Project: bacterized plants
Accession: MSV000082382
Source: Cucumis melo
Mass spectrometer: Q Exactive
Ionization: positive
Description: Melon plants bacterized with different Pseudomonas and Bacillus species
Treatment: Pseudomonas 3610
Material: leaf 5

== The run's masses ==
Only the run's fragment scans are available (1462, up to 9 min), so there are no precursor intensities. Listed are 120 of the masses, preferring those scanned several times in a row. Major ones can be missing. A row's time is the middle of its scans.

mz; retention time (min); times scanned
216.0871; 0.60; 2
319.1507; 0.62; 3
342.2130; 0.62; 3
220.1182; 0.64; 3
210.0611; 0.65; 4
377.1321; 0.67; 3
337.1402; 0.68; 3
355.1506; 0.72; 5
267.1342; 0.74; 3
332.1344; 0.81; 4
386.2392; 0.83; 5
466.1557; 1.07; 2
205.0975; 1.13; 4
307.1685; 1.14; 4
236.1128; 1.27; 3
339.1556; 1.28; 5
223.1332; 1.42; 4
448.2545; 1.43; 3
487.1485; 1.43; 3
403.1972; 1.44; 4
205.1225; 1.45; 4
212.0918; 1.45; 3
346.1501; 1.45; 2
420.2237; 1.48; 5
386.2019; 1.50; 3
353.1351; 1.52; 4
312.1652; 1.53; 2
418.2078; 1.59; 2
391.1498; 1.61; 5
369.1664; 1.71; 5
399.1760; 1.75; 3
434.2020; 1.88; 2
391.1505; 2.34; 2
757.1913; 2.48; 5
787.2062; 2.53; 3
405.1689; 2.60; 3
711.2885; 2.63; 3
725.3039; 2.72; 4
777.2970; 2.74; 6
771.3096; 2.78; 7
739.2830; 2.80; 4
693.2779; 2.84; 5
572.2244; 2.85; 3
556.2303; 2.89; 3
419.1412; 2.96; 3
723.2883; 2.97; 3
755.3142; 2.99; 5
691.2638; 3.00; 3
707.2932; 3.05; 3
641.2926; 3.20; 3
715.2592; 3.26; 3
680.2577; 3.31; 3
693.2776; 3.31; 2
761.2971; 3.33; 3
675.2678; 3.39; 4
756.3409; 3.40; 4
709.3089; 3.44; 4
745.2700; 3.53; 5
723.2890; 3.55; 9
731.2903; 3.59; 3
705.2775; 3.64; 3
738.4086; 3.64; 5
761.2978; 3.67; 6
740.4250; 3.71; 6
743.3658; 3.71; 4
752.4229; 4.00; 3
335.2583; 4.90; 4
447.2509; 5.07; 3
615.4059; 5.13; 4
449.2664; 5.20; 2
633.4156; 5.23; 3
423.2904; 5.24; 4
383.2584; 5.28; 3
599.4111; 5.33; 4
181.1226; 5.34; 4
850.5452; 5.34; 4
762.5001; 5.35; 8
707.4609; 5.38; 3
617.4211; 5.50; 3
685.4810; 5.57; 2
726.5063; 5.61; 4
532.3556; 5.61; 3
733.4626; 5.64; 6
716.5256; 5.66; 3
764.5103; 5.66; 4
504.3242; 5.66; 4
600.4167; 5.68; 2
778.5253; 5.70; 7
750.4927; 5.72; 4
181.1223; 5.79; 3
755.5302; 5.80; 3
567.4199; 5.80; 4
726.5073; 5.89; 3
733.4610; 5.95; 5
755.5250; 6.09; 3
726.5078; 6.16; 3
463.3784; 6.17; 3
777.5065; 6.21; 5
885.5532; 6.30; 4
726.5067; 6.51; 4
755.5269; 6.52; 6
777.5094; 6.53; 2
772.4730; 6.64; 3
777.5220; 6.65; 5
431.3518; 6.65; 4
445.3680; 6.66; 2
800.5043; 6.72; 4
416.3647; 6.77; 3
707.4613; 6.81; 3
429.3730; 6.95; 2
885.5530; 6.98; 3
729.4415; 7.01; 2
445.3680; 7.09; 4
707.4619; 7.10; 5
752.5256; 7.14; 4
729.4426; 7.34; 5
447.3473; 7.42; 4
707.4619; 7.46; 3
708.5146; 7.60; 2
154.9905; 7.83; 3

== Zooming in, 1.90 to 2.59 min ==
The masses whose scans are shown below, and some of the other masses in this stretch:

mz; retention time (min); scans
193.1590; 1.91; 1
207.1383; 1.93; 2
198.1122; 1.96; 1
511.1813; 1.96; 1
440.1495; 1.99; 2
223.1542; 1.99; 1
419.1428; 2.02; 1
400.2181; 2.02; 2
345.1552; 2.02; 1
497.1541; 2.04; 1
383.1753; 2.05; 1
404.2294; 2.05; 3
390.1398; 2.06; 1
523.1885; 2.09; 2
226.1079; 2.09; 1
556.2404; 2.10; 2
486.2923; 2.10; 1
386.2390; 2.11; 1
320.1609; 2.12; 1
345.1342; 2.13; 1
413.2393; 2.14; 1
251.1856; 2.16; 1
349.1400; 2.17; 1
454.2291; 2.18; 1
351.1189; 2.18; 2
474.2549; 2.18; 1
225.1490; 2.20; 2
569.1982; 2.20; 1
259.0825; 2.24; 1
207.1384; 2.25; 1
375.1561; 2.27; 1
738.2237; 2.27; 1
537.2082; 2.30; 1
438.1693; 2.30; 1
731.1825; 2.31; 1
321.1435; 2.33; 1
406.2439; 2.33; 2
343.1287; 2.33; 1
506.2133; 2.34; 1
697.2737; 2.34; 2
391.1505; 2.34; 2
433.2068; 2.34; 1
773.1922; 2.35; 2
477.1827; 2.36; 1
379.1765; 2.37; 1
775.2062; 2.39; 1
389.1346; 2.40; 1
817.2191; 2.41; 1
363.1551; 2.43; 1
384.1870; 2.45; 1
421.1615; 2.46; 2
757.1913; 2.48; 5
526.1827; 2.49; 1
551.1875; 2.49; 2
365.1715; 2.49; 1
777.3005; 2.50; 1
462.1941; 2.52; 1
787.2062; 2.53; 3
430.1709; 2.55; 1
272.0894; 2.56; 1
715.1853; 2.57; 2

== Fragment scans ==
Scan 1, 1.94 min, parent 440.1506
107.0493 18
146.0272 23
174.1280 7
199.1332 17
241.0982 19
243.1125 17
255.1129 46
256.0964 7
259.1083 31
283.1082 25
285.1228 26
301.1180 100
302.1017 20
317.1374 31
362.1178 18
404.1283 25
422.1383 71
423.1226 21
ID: Likely formula C19H25N3O7S ([M+H]+, ion C19H26N3O7S+). (p = 0.96).
Fragment ions: 107.0493: C7H7O+; 146.0272: C5H8NO2S+; 174.1280: C12H16N+; 199.1332: C11H19O3+; 243.1125: C14H15N2O2+; 255.1129: C15H15N2O2+; 259.1083: C14H15N2O3+; 283.1082: C16H15N2O3+; 285.1228: C16H17N2O3+; 301.1180: C16H17N2O4+; 317.1374: C16H19N3O4+•; 362.1178: C17H20N3O4S+ (loss of C2H6O3); 404.1283: C19H22N3O5S+ (loss of 2 H2O); 422.1383: C19H24N3O6S+ (loss of H2O); 423.1226: C19H23N2O7S+ (loss of NH3)

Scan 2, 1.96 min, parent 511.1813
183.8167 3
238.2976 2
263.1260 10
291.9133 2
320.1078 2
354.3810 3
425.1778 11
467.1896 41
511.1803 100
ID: Likely formula C22H32O12 ([M+Na]+, ion C22H32NaO12+). (p = 0.95).
Fragment ions: 263.1260: C13H20NaO4+; 425.1778: C19H30NaO9+ (loss of C3H2O3); 467.1896: C21H32NaO10+ (loss of CO2); 511.1803: C22H32NaO12+ precursor

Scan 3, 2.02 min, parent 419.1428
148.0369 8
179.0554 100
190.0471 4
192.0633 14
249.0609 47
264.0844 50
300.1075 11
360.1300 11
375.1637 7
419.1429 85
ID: Ion formula probably C18H24N2NaO8+. Another ion of the same compound would help confirm this. (p = 0.79).
Fragment ions: 148.0369: C6H7NNaO2+; 179.0554: C6H11O6+; 192.0633: C8H11NNaO3+; 249.0609: C9H13O8+; 264.0844: C11H15NNaO5+; 300.1075: C13H18NO7+; 360.1300: C16H21N2NaO6+•; 419.1429: C18H24N2NaO8+ precursor

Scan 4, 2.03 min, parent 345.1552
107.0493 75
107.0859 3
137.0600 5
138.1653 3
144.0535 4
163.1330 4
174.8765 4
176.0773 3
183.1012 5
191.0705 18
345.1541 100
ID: Formula candidates: C16H25O8+, score 0.42. Fragments with one fitting formula: 137.0600 C8H9O2+, 107.0493 C7H7O+.

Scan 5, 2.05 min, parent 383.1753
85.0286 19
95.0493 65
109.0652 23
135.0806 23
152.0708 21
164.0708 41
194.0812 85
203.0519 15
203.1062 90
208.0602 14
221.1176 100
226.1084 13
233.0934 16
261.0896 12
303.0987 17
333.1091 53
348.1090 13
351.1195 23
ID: Formula candidates: C17H27N4O4S+, score 0.20. Fragments with one fitting formula: 152.0708 C8H10NO2+, 135.0806 C9H11O+, 109.0652 C7H9O+, 95.0493 C6H7O+, 85.0286 C4H5O2+.

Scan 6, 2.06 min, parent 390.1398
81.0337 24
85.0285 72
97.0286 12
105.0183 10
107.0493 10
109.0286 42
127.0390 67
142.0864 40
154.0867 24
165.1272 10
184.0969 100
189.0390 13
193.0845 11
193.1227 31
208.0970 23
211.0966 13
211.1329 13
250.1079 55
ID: Formula only (level 4): ion C16H24NO10+; adduct uncertain.
Fragment ions: 81.0337: C5H5O+; 85.0285: C4H5O2+; 97.0286: C5H5O2+; 105.0183: C3H5O4+; 107.0493: C7H7O+; 109.0286: C6H5O2+; 127.0390: C6H7O3+; 154.0867: C8H12NO2+; 165.1272: C11H17O+; 184.0969: C9H14NO3+; 189.0390: C7H9O6+; 193.1227: C12H17O2+; 208.0970: C11H14NO3+; 211.0966: C11H15O4+; 211.1329: C12H19O3+; 250.1079: C13H16NO4+

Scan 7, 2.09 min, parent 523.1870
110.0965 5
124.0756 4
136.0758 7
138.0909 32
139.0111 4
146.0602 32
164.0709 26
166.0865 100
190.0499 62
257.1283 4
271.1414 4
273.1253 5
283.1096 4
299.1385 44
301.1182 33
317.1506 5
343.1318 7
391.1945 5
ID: Fragments with one fitting formula: 166.0865 C9H12NO2+, 136.0758 C8H10NO+.

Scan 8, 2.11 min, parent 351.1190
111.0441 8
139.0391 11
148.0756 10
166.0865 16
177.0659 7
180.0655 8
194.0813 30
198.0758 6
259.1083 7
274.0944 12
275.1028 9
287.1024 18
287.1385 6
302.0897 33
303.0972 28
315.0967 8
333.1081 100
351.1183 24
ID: The ion is C16H19N2O7+. (p = 0.99).
Fragment ions: 111.0441: C6H7O2+; 139.0391: C7H7O3+; 148.0756: C9H10NO+; 166.0865: C9H12NO2+; 177.0659: C9H9N2O2+; 180.0655: C9H10NO3+; 194.0813: C10H12NO3+; 198.0758: C9H12NO4+; 259.1083: C14H15N2O3+ (loss of C2H4O4); 274.0944: C14H14N2O4+•; 275.1028: C14H15N2O4+ (loss of C2H4O3); 287.1024: C15H15N2O4+ (loss of CH2O2 + H2O); 302.0897: C15H14N2O5+•; 303.0972: C15H15N2O5+ (loss of CH4O2); 333.1081: C16H17N2O6+ (loss of H2O); 351.1183: C16H19N2O7+ precursor

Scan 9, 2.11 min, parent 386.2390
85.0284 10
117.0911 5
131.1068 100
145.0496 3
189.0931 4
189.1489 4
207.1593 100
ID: Likely formula C16H32O9 ([M+NH4]+, ion C16H36NO9+). (p = 0.99).
Fragment ions: 85.0284: C4H5O2+; 117.0911: C6H13O2+; 131.1068: C7H15O2+; 207.1593: C10H23O4+

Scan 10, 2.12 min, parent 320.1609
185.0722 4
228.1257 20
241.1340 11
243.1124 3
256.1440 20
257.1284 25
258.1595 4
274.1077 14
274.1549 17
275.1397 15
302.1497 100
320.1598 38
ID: Likely formula C16H21N3O4 ([M+H]+, ion C16H22N3O4+). (p = 0.79).
Fragment ions: 228.1257: C14H16N2O+•; 241.1340: C15H17N2O+ (loss of CH5NO3); 256.1440: C15H18N3O+ (loss of CH2O2 + H2O); 257.1284: C15H17N2O2+ (loss of CH5NO2); 274.1077: C15H16NO4+ (loss of CH6N2); 274.1549: C15H20N3O2+ (loss of CH2O2); 275.1397: C15H19N2O3+ (loss of CH3NO); 302.1497: C16H20N3O3+ (loss of H2O); 320.1598: C16H22N3O4+ precursor

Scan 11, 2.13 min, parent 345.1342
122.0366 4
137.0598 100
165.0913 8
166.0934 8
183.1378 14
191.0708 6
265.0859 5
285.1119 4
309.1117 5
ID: Ion formula probably C19H21O6+. Another ion of the same compound would help confirm this. (p = 0.74).
Fragment ions: 137.0598: C8H9O2+; 165.0913: C10H13O2+; 191.0708: C11H11O3+; 265.0859: C17H13O3+; 285.1119: C17H17O4+ (loss of C2H4O2); 309.1117: C19H17O4+ (loss of 2 H2O)

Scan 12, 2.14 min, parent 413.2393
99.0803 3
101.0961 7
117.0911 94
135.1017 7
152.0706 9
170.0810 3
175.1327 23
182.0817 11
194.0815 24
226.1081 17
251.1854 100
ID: Likely formula C18H36O10 ([M+H]+, ion C18H37O10+). (p = 0.99).
Fragment ions: 101.0961: C6H13O+; 117.0911: C6H13O2+; 135.1017: C6H15O3+; 175.1327: C9H19O3+; 251.1854: C12H27O5+

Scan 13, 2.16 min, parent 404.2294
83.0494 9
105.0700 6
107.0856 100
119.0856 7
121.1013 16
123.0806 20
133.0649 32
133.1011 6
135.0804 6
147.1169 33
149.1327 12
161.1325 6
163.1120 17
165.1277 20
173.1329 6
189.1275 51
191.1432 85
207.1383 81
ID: Likely formula C19H30O8 ([M+NH4]+, ion C19H34NO8+). (p = 0.81).
Fragment ions: 83.0494: C5H7O+; 105.0700: C8H9+; 107.0856: C8H11+; 119.0856: C9H11+; 121.1013: C9H13+; 123.0806: C8H11O+; 133.0649: C9H9O+; 133.1011: C10H13+; 135.0804: C9H11O+; 147.1169: C11H15+; 149.1327: C11H17+; 161.1325: C12H17+; 163.1120: C11H15O+; 165.1277: C11H17O+; 173.1329: C13H17+; 189.1275: C13H17O+; 191.1432: C13H19O+; 207.1383: C13H19O2+

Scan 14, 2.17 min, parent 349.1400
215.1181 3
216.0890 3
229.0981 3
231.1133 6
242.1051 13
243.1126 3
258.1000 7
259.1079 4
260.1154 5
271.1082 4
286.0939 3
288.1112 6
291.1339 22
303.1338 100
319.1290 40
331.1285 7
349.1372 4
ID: Likely formula C17H20N2O6 ([M+H]+, ion C17H21N2O6+). (p = 0.94).
Fragment ions: 231.1133: C13H15N2O2+; 242.1051: C14H14N2O2+•; 259.1079: C14H15N2O3+ (loss of C3H6O3); 291.1339: C15H19N2O4+ (loss of C2H2O2); 303.1338: C16H19N2O4+ (loss of CH2O2); 319.1290: C16H19N2O5+ (loss of CH2O); 331.1285: C17H19N2O5+ (loss of H2O); 349.1372: C17H21N2O6+ precursor

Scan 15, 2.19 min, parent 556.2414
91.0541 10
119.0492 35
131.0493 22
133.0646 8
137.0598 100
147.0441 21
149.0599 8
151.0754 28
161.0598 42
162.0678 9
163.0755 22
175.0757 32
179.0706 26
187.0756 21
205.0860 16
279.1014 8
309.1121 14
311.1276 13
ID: [M+NH4]+ of C26H34O12; a weak lead is COc1cc(C(OC2OC(CO)C(O)C(O)C2O)C(CO)Oc2ccc(C=CCO)cc2OC)ccc1O or something close to it. (p = 0.53).
Fragment ions: 91.0541: C7H7+; 119.0492: C8H7O+; 131.0493: C9H7O+; 133.0646: C9H9O+; 137.0598: C8H9O2+; 147.0441: C9H7O2+; 149.0599: C9H9O2+; 151.0754: C9H11O2+; 161.0598: C10H9O2+; 163.0755: C10H11O2+; 175.0757: C11H11O2+; 179.0706: C10H11O3+; 187.0756: C12H11O2+; 205.0860: C12H13O3+; 279.1014: C18H15O3+

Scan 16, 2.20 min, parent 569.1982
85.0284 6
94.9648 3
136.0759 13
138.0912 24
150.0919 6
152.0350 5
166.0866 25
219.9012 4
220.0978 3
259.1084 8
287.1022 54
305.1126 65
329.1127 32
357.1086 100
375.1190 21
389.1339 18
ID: Ion formula probably C25H33N2O13+. Another ion of the same compound would help confirm this. (p = 0.73).
Fragment ions: 85.0284: C4H5O2+; 136.0759: C8H10NO+; 138.0912: C8H12NO+; 150.0919: C9H12NO+; 152.0350: C7H6NO3+; 166.0866: C9H12NO2+; 259.1084: C14H15N2O3+; 287.1022: C15H15N2O4+; 305.1126: C15H17N2O5+; 329.1127: C17H17N2O5+; 357.1086: C18H17N2O6+; 375.1190: C18H19N2O7+; 389.1339: C19H21N2O7+

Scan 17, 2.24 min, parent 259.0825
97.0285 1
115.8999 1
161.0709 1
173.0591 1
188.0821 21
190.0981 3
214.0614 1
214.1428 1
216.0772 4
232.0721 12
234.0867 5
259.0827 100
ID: Likely formula C12H10N4O3 ([M+H]+, ion C12H11N4O3+). (p = 0.95).
Fragment ions: 188.0821: C10H10N3O+ (loss of C2HNO2); 216.0772: C11H10N3O2+ (loss of HNCO); 232.0721: C11H10N3O3+ (loss of HCN); 259.0827: C12H11N4O3+ precursor
Chance of each structure for C12H10N4O3 [M+H]+: 8-methoxy-7-methyl-1H-benzo[g]pteridine-2,4-dione, COc1cc2nc3[nH]c(=O)[nH]c(=O)c3nc2cc1C 0.09; 11-hydroxylumichrome, Cc1cc2nc3[nH]c(=O)[nH]c(=O)c3nc2cc1CO 0.07; other 0.84

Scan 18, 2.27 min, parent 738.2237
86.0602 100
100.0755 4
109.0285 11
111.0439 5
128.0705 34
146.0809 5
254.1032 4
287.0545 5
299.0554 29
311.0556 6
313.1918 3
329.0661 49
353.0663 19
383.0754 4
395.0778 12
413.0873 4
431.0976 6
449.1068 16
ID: Fragments with one fitting formula: 146.0809 C6H12NO3+, 128.0705 C6H10NO2+, 111.0439 C6H7O2+, 109.0285 C6H5O2+, 86.0602 C4H8NO+.

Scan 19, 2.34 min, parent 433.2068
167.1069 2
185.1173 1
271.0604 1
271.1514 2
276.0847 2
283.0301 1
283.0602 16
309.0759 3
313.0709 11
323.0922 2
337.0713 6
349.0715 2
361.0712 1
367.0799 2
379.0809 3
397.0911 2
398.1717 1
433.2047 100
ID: Ion formula probably C20H33O10+. Another ion of the same compound would help confirm this.

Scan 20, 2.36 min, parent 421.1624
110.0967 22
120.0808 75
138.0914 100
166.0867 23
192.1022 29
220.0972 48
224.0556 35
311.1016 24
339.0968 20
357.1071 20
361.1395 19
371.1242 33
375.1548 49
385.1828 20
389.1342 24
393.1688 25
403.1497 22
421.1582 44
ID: Ion formula probably C20H25N2O8+. A better scan would help confirm this. (p = 0.66).
Fragment ions: 110.0967: C7H12N+; 120.0808: C8H10N+; 138.0914: C8H12NO+; 166.0867: C9H12NO2+; 192.1022: C11H14NO2+; 220.0972: C12H14NO3+; 224.0556: C10H10NO5+; 361.1395: C18H21N2O6+ (loss of C2H4O2); 371.1242: C19H19N2O6+; 375.1548: C19H23N2O6+ (loss of CH2O2); 389.1342: C19H21N2O7+ (loss of CH4O); 403.1497: C20H23N2O7+ (loss of H2O); 421.1582: C20H25N2O8+ precursor

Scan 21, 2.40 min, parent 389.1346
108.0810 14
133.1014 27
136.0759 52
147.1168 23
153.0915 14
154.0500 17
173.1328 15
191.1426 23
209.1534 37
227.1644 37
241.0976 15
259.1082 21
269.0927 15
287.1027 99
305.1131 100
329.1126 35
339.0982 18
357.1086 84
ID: Likely formula C19H20N2O7 ([M+H]+, ion C19H21N2O7+). (p = 0.91).
Fragment ions: 108.0810: C7H10N+; 133.1014: C10H13+; 136.0759: C8H10NO+; 147.1168: C11H15+; 153.0915: C9H13O2+; 154.0500: C7H8NO3+; 173.1328: C13H17+; 241.0976: C14H13N2O2+; 259.1082: C14H15N2O3+; 269.0927: C15H13N2O3+; 287.1027: C15H15N2O4+; 305.1131: C15H17N2O5+ (loss of C4H4O2); 329.1126: C17H17N2O5+ (loss of C2H4O2); 339.0982: C18H15N2O5+; 357.1086: C18H17N2O6+ (loss of CH4O)

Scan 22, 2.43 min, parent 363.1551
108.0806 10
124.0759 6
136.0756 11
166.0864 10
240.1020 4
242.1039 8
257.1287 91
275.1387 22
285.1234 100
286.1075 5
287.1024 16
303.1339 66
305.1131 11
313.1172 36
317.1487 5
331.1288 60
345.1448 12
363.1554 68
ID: Likely formula C18H22N2O6 ([M+H]+, ion C18H23N2O6+). (p = 0.94).
Fragment ions: 108.0806: C7H10N+; 124.0759: C7H10NO+; 136.0756: C8H10NO+; 166.0864: C9H12NO2+; 240.1020: C15H14NO2+; 257.1287: C15H17N2O2+; 275.1387: C15H19N2O3+ (loss of C3H4O3); 285.1234: C16H17N2O3+ (loss of C2H6O3); 286.1075: C16H16NO4+ (loss of C2H7NO2); 287.1024: C15H15N2O4+ (loss of C3H8O2); 303.1339: C16H19N2O4+ (loss of C2H4O2); 305.1131: C15H17N2O5+ (loss of C3H6O); 331.1288: C17H19N2O5+ (loss of CH4O); 345.1448: C18H21N2O5+ (loss of H2O); 363.1554: C18H23N2O6+ precursor

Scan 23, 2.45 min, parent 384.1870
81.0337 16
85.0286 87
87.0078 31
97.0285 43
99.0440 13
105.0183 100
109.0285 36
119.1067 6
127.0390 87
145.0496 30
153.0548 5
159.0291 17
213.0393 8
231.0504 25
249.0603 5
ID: Likely formula C15H26O10 ([M+NH4]+, ion C15H30NO10+). (p = 1.00).
Fragment ions: 81.0337: C5H5O+; 85.0286: C4H5O2+; 87.0078: C3H3O3+; 97.0285: C5H5O2+; 99.0440: C5H7O2+; 105.0183: C3H5O4+; 109.0285: C6H5O2+; 119.1067: C6H15O2+; 127.0390: C6H7O3+; 145.0496: C6H9O4+; 153.0548: C8H9O3+; 159.0291: C6H7O5+
Chance of each structure for C15H26O10 [M+NH4]+: CCCCOCCOC1OC(COC(=O)CC(=O)O)C(O)C(O)C1O (in silico) 0.19; other 0.81

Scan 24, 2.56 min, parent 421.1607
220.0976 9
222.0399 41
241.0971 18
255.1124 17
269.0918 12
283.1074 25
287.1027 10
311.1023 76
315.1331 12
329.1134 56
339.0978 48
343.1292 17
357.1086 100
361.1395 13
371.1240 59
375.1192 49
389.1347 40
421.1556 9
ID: Likely formula C20H24N2O8 ([M+H]+, ion C20H25N2O8+). (p = 0.93).
Fragment ions: 220.0976: C12H14NO3+; 222.0399: C10H8NO5+; 241.0971: C14H13N2O2+; 255.1124: C15H15N2O2+; 269.0918: C15H13N2O3+; 283.1074: C16H15N2O3+; 287.1027: C15H15N2O4+; 311.1023: C17H15N2O4+; 329.1134: C17H17N2O5+ (loss of C3H8O3); 339.0978: C18H15N2O5+; 343.1292: C18H19N2O5+ (loss of C2H6O3); 357.1086: C18H17N2O6+; 361.1395: C18H21N2O6+ (loss of C2H4O2); 371.1240: C19H19N2O6+; 375.1192: C18H19N2O7+ (loss of C2H6O); 389.1347: C19H21N2O7+ (loss of CH4O)

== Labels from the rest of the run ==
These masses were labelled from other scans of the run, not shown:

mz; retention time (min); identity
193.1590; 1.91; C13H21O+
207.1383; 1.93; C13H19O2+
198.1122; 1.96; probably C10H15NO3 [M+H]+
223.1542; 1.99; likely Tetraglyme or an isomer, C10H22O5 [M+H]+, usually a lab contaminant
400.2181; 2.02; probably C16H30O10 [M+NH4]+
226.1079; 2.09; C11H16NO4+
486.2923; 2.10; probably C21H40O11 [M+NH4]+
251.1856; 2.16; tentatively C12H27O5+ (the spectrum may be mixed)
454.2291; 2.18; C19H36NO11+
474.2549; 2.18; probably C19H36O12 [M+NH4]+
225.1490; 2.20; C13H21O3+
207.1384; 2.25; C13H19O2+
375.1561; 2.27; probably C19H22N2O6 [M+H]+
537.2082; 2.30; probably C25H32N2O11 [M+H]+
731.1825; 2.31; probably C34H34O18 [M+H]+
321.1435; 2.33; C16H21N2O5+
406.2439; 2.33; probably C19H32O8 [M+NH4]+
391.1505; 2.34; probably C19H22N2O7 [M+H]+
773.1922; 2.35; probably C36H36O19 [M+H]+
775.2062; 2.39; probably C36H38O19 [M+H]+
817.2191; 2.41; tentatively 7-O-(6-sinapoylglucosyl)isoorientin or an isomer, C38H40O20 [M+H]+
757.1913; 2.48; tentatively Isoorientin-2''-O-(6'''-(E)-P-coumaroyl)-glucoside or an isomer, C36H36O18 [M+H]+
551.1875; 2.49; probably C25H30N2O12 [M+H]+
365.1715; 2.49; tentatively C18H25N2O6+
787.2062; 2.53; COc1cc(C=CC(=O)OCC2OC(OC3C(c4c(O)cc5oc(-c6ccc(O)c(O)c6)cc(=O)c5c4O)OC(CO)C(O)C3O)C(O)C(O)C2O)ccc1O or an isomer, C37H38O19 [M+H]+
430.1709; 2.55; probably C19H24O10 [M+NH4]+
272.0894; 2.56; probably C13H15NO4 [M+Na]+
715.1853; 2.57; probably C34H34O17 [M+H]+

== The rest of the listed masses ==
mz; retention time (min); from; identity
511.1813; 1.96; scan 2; probably C22H32O12 [M+Na]+
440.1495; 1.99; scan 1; probably C19H25N3O7S [M+H]+
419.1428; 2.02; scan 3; tentatively C18H24N2NaO8+
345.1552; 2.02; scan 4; unknown
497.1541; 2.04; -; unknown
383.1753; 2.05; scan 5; unknown
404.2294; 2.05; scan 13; probably C19H30O8 [M+NH4]+
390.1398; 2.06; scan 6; C16H24NO10+
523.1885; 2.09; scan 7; unknown
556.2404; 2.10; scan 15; tentatively COc1cc(C(OC2OC(CO)C(O)C(O)C2O)C(CO)Oc2ccc(C=CCO)cc2OC)ccc1O or an isomer, C26H34O12 [M+NH4]+
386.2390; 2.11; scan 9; probably C16H32O9 [M+NH4]+
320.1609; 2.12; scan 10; probably C16H21N3O4 [M+H]+
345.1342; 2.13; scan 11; tentatively C19H21O6+
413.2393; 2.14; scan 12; probably C18H36O10 [M+H]+
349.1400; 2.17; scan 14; probably C17H20N2O6 [M+H]+
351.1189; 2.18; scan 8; C16H19N2O7+
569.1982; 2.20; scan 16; tentatively C25H33N2O13+
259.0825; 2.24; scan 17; probably C12H10N4O3 [M+H]+
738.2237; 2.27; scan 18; unknown
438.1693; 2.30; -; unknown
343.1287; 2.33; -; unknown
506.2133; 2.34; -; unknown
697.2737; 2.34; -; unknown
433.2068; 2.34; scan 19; tentatively C20H33O10+
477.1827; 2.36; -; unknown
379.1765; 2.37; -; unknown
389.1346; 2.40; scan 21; probably C19H20N2O7 [M+H]+
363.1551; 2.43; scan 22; probably C18H22N2O6 [M+H]+
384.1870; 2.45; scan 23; probably C15H26O10 [M+NH4]+
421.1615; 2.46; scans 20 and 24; probably C20H24N2O8 [M+H]+
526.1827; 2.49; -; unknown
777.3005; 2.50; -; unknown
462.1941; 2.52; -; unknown